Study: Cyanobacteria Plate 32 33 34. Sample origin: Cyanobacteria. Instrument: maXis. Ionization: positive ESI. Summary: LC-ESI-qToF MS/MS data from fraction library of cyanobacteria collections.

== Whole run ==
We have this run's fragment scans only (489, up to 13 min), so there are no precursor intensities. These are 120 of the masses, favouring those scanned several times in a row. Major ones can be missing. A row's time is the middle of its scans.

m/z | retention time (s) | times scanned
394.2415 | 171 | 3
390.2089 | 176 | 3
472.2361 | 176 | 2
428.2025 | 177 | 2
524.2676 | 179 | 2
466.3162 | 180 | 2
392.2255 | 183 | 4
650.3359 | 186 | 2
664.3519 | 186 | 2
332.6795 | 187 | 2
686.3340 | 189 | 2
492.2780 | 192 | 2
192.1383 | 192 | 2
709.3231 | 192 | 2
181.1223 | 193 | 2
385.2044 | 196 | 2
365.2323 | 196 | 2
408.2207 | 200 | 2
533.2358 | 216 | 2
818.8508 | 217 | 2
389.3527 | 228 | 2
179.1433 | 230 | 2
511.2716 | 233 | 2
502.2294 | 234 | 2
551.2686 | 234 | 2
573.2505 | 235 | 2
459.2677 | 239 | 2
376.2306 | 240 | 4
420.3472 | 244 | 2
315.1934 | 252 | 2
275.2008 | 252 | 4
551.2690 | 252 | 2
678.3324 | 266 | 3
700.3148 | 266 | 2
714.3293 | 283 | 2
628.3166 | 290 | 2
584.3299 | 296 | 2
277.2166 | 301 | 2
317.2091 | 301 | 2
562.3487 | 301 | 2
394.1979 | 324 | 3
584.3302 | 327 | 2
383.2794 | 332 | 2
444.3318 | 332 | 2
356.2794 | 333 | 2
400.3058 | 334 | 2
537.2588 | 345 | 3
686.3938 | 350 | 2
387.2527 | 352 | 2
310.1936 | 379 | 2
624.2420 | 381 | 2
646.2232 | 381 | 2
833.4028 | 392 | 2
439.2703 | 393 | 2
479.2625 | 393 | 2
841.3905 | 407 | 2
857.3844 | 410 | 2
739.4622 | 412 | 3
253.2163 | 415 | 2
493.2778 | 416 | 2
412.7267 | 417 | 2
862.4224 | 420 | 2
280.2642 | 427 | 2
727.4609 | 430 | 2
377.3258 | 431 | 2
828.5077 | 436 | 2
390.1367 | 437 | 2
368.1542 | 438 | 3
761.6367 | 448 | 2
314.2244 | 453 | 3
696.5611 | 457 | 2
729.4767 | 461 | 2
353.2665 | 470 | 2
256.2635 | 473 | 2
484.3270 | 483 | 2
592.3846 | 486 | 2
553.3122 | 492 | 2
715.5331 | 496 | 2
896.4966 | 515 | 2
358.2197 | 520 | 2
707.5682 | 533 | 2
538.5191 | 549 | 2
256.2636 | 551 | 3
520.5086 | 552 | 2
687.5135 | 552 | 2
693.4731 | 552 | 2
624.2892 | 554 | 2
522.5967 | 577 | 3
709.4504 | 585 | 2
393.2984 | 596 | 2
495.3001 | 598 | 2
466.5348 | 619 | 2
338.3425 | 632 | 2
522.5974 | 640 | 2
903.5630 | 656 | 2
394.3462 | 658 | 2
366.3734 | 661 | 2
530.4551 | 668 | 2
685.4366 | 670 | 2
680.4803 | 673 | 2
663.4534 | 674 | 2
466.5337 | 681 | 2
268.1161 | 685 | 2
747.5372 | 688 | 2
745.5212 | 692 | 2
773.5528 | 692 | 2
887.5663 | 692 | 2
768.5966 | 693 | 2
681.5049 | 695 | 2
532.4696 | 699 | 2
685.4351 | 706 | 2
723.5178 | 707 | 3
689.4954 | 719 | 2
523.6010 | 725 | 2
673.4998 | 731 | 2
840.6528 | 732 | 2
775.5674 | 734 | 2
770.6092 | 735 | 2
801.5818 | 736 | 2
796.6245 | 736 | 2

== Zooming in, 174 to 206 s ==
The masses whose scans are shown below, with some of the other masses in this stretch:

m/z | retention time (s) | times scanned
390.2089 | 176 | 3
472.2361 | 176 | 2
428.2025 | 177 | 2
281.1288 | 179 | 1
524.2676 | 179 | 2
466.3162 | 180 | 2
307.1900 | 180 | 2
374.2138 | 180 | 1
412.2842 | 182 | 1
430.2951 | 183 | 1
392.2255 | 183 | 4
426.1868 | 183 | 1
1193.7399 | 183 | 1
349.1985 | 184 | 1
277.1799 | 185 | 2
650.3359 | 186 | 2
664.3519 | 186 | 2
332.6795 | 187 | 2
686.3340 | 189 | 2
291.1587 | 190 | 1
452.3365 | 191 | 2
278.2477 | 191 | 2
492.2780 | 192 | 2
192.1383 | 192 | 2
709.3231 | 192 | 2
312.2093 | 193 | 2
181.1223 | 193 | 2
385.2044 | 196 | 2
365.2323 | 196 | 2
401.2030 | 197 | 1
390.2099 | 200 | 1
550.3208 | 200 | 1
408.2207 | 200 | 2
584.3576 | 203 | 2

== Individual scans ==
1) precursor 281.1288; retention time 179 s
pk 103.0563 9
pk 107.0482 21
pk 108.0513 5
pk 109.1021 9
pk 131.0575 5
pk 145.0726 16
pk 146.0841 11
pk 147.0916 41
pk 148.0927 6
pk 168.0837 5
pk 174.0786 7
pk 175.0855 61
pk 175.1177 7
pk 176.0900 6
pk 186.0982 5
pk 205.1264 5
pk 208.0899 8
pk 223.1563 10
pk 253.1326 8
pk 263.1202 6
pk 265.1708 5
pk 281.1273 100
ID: Candidate ion formulas, none certain: C17H17N2O2+ 0.92. The first would be C17H16N2O2 as [M+H]+. If C17H17N2O2+: assigned product ions: 253.1326 C16H17N2O+, 175.0855 C10H11N2O+, 147.0916 C9H11N2+, 107.0482 C7H7O+. Mass differences fit CO to 253.1326.

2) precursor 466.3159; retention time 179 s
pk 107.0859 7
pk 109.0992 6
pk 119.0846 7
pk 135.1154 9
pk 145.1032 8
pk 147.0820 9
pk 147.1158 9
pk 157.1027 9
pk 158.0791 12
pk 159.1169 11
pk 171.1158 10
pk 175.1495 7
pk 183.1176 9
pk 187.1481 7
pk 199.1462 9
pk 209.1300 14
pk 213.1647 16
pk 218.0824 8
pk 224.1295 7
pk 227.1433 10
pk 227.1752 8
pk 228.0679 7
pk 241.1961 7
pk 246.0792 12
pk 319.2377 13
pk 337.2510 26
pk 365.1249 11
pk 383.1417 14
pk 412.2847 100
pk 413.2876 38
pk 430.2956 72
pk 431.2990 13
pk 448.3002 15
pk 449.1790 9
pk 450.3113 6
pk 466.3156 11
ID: [M+H]+ of C26H43NO6, probably glycocholic acid, CC(CCC(=O)NCC(=O)O)C1CCC2C3C(O)CC4CC(O)CCC4(C)C3CC(O)C12C. Confidence 0.86. Class: Steroids and steroid derivatives.
Peaks:
- 466.3156: precursor
- 430.2956: C26H40NO4+
- 412.2847: C26H38NO3+
- 337.2510: C24H33O+
- 241.1961: C18H25+
- 227.1433: C16H19O+
- 224.1295: C12H18NO3+
- 218.0824: C12H12NO3+
- 213.1647: C16H21+
- 187.1481: C14H19+
- 183.1176: C14H15+
- 171.1158: C13H15+
- 159.1169: C12H15+
- 147.1158: C11H15+
- 119.0846: C9H11+
- 107.0859: C8H11+
Structure candidates for C26H43NO6 [M+H]+, most likely first:
- glycocholic acid, CC(CCC(=O)NCC(=O)O)C1CCC2C3C(O)CC4CC(O)CCC4(C)C3CC(O)C12C: 0.86
- not listed: 0.14

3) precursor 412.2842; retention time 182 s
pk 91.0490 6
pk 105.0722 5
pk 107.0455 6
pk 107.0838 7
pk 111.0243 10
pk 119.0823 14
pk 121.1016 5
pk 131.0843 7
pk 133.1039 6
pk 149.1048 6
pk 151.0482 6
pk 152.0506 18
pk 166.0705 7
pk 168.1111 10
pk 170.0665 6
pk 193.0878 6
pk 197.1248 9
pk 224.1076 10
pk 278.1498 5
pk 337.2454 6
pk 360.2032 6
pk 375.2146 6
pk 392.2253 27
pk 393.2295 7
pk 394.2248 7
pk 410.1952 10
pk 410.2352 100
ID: Tentative composition C26H38NO3+. A better scan would help confirm this. Much of the strong signal is not assigned to this ion.

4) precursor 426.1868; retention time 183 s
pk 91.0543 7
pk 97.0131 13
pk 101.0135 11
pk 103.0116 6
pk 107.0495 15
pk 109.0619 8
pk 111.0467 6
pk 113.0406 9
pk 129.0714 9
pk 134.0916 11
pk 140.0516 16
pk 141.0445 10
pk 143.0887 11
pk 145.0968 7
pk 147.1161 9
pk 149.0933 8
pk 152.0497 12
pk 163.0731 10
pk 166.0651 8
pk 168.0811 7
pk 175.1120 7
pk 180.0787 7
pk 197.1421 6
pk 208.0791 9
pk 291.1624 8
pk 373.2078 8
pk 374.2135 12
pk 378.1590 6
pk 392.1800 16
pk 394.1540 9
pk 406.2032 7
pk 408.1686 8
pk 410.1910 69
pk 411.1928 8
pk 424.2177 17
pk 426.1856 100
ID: By mass alone: 147.1161 C11H15+, 145.0968 C6H13N2O2+, 141.0445 C9H5N2+, 107.0495 C7H7O+, 91.0543 C7H7+.

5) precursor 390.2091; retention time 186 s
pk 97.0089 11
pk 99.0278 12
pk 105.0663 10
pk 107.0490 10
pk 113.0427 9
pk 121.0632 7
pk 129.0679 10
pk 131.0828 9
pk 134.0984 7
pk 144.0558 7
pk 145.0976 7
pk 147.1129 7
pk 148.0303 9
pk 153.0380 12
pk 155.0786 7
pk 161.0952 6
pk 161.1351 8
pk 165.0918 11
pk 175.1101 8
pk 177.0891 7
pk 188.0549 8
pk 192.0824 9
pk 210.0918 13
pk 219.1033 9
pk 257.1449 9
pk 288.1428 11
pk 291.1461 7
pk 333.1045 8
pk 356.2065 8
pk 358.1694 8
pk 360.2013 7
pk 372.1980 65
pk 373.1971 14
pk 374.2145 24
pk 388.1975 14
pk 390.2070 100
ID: Mass differences fit H2O to 372.1980. By mass alone: 165.0918 C10H13O2+.

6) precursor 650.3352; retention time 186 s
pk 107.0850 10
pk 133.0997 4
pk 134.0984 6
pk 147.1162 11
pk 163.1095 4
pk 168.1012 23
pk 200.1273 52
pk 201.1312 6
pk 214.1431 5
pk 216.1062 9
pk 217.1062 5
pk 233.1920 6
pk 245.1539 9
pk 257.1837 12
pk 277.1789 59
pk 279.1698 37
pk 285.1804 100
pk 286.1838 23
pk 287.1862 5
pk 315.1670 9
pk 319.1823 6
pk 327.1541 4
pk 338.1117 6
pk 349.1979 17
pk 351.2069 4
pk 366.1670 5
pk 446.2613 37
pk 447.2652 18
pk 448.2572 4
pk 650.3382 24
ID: By mass alone: 147.1162 C11H15+, 107.0850 C8H11+.

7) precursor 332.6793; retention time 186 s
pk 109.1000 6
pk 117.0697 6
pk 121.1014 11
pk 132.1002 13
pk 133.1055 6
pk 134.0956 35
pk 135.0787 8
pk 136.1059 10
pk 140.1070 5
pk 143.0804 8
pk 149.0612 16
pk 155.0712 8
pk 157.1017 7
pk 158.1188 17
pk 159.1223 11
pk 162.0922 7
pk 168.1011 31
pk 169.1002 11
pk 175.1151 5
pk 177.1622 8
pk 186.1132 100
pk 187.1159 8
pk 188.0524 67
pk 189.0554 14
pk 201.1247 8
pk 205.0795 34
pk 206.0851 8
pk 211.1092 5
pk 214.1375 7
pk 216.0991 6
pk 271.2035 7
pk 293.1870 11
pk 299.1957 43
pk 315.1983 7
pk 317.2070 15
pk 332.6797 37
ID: By mass alone: 121.1014 C9H13+, 117.0697 C9H9+.

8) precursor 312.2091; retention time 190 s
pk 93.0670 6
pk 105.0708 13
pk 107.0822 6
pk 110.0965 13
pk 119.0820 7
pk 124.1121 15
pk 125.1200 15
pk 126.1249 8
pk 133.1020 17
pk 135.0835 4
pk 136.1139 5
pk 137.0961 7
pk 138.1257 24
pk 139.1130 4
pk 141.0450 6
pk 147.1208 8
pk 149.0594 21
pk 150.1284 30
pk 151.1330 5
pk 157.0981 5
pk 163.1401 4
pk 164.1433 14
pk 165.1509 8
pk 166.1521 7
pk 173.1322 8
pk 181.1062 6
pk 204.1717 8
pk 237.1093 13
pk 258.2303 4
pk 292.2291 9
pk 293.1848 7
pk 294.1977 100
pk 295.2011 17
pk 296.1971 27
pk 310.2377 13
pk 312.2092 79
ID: Candidate ion formulas, none certain: C19H26N3O+ 0.16. Mass differences fit H2O to 294.1977. By mass alone: 164.1433 C11H18N+, 150.1284 C10H16N+, 133.1020 C10H13+, 124.1121 C8H14N+, 110.0965 C7H12N+, 105.0708 C8H9+.

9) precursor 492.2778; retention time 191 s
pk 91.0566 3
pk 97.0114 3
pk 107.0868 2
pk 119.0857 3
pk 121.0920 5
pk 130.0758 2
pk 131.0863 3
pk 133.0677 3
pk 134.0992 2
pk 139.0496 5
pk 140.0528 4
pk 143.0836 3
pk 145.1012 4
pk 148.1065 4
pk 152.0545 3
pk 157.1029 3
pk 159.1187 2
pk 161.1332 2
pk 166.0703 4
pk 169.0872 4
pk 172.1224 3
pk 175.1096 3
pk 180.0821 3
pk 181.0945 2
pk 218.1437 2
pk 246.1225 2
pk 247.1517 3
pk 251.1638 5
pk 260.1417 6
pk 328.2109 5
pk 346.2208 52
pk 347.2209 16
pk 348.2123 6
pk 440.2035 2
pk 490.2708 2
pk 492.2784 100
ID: Tentative composition C27H42NO5S+. Confidence 0.81.
Peaks:
- 492.2784: precursor
- 348.2123: C21H32O2S+•
- 347.2209: C21H31O4+
- 346.2208: C21H32NOS+
- 260.1417: C19H18N+
- 251.1638: C15H23O3+
- 247.1517: C16H23S+
- 166.0703: C5H12NO5+
- 152.0545: C4H10NO5+
- 145.1012: C11H13+
- 140.0528: C7H10NS+
- 134.0992: C6H16NS+
- 133.0677: C6H13OS+
- 131.0863: C10H11+
- 119.0857: C9H11+
- 97.0114: C5H5S+
- 91.0566: C4H11S+

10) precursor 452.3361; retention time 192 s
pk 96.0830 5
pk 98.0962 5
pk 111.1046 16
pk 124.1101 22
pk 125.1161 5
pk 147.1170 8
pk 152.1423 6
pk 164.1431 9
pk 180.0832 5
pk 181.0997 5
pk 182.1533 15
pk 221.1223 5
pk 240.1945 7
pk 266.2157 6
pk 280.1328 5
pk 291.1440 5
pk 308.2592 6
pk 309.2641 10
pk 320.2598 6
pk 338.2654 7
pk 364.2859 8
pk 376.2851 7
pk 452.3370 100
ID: Tentative composition C26H46NO5+. A better scan would help confirm this. Confidence 0.79.
Peaks:
- 452.3370: precursor
- 376.2851: C23H38NO3+
- 364.2859: C22H38NO3+
- 320.2598: C20H34NO2+
- 308.2592: C19H34NO2+
- 240.1945: C14H26NO2+
- 182.1533: C11H20NO+
- 164.1431: C11H18N+
- 152.1423: C10H18N+
- 147.1170: C11H15+
- 98.0962: C6H12N+

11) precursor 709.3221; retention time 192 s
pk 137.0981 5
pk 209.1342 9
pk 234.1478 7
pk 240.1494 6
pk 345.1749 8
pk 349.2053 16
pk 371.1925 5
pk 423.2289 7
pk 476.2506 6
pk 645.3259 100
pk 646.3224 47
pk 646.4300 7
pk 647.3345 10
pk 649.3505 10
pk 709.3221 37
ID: Tentative composition C35H50N4NaO8S+. Another ion of the same compound would help confirm this. Confidence 0.61.
Peaks:
- 709.3221: precursor
- 646.3224: C35H47N2NaO8+•
- 476.2506: C26H35N3NaO4+
- 209.1342: C11H22NaS+

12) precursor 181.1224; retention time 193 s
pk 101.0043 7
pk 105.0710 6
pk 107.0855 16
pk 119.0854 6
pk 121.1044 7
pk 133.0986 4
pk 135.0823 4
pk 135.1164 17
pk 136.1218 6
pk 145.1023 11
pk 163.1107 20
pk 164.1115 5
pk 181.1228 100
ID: Likely formula C11H16O2 ([M+H]+, ion C11H17O2+). A better scan would help confirm this. Confidence 0.92.
Peaks:
- 181.1228: precursor
- 163.1107: C11H15O+
- 135.1164: C10H15+
- 119.0854: C9H11+
- 107.0855: C8H11+
Structure candidates for C11H16O2 [M+H]+, most likely first:
- Dihydroactinidiolide, CC1(C)CCCC2(C)OC(=O)C=C12: 0.44
- 3,6,6-trimethyl-4,5,7,7a-tetrahydro-1-benzofuran-2-one, CC1=C2CCC(C)(C)CC2OC1=O: 0.12
- 3,4-dimethyl-1-oxaspiro[4.5]dec-3-en-2-one, CC1=C(C)C2(CCCCC2)OC1=O: 0.11
- 5-(but-3-en-1-yl)-3-propylfuran-2(5H)-one, C=CCCC1C=C(CCC)C(=O)O1: 0.03
- not listed: 0.30

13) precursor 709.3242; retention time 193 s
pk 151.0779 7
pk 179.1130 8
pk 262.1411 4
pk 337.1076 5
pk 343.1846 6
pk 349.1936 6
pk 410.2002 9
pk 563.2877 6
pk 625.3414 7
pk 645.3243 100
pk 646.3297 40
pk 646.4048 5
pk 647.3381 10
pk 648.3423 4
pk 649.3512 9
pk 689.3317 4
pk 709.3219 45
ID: Tentative composition C35H50N4NaO8S+. Another ion of the same compound would help confirm this. Confidence 0.75.
Peaks:
- 709.3219: precursor
- 647.3381: C34H48N4NaO7+
- 410.2002: C21H32NO5S+
- 179.1130: C5H15N4O3+
- 151.0779: C6H15O2S+

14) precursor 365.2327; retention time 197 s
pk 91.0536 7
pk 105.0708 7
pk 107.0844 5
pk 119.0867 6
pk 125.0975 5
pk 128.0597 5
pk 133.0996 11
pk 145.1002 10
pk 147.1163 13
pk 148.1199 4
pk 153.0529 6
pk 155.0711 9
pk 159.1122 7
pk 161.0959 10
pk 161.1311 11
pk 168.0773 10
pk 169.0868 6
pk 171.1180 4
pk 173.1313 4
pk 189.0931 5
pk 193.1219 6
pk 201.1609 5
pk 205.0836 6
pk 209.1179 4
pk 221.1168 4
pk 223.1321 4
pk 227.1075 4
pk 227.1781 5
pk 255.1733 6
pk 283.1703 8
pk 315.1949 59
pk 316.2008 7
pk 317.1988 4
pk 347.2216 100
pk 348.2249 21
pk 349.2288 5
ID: Likely formula C21H32O5 ([M+H]+, ion C21H33O5+). Confidence 0.83.
Peaks:
- 347.2216: C21H31O4+
- 315.1949: C20H27O3+
- 283.1703: C19H23O2+
- 255.1733: C18H23O+
- 227.1781: C17H23+
- 223.1321: C13H19O3+
- 221.1168: C13H17O3+
- 209.1179: C12H17O3+
- 193.1219: C12H17O2+
- 173.1313: C13H17+
- 169.0868: C9H13O3+
- 168.0773: C9H12O3+•
- 161.0959: C11H13O+
- 155.0711: C8H11O3+
- 147.1163: C11H15+
- 145.1002: C11H13+
- 107.0844: C8H11+
- 105.0708: C8H9+
- 91.0536: C7H7+

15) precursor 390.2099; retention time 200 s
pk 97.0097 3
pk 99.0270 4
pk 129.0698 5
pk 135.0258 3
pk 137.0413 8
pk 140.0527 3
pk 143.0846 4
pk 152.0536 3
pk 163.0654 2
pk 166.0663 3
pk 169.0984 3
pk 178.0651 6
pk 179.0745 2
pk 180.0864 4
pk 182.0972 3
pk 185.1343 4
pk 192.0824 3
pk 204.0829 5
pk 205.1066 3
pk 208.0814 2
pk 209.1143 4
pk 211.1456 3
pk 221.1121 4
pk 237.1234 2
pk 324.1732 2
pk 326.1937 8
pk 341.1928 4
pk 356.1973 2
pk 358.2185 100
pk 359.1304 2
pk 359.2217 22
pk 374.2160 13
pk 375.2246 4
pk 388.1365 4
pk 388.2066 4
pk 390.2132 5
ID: Tentative composition C22H32NO3S+. A better scan would help confirm this.

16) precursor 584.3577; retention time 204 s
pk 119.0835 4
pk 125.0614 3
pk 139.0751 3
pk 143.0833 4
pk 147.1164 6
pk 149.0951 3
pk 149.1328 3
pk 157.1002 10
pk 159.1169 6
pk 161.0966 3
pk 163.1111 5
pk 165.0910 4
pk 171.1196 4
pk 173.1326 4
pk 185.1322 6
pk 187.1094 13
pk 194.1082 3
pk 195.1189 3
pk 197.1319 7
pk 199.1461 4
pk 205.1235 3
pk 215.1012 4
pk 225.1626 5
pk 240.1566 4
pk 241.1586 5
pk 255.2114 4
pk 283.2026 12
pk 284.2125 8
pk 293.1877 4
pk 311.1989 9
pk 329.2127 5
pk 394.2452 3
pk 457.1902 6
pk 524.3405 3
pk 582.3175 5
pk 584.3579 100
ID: By mass alone: 173.1326 C13H17+, 159.1169 C12H15+, 149.1328 C11H17+, 147.1164 C11H15+.

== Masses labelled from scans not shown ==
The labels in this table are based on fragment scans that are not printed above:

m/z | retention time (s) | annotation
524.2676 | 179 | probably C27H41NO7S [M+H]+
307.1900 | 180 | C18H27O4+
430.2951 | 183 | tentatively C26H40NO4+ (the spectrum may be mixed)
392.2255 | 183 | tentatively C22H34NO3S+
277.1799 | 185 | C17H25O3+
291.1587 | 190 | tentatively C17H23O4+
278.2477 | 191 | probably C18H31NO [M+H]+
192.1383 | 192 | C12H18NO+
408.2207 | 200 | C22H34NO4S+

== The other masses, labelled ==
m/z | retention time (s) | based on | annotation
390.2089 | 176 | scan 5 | unassigned
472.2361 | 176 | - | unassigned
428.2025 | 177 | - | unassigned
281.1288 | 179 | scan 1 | unassigned
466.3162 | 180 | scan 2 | likely glycocholic acid, C26H43NO6 [M+H]+
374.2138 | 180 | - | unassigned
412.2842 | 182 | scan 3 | tentatively C26H38NO3+ (the spectrum may be mixed)
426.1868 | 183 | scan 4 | unassigned
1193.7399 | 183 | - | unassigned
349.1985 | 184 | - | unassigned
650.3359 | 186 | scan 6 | unassigned
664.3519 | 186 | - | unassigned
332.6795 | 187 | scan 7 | unassigned
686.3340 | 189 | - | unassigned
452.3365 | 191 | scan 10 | tentatively C26H46NO5+
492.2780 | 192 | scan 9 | tentatively C27H42NO5S+
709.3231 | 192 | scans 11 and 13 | tentatively C35H50N4NaO8S+
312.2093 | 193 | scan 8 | unassigned
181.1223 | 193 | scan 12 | probably C11H16O2 [M+H]+
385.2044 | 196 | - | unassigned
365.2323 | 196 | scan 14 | probably C21H32O5 [M+H]+
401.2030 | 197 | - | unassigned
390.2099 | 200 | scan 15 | tentatively C22H32NO3S+
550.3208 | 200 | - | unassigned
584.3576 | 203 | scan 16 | unassigned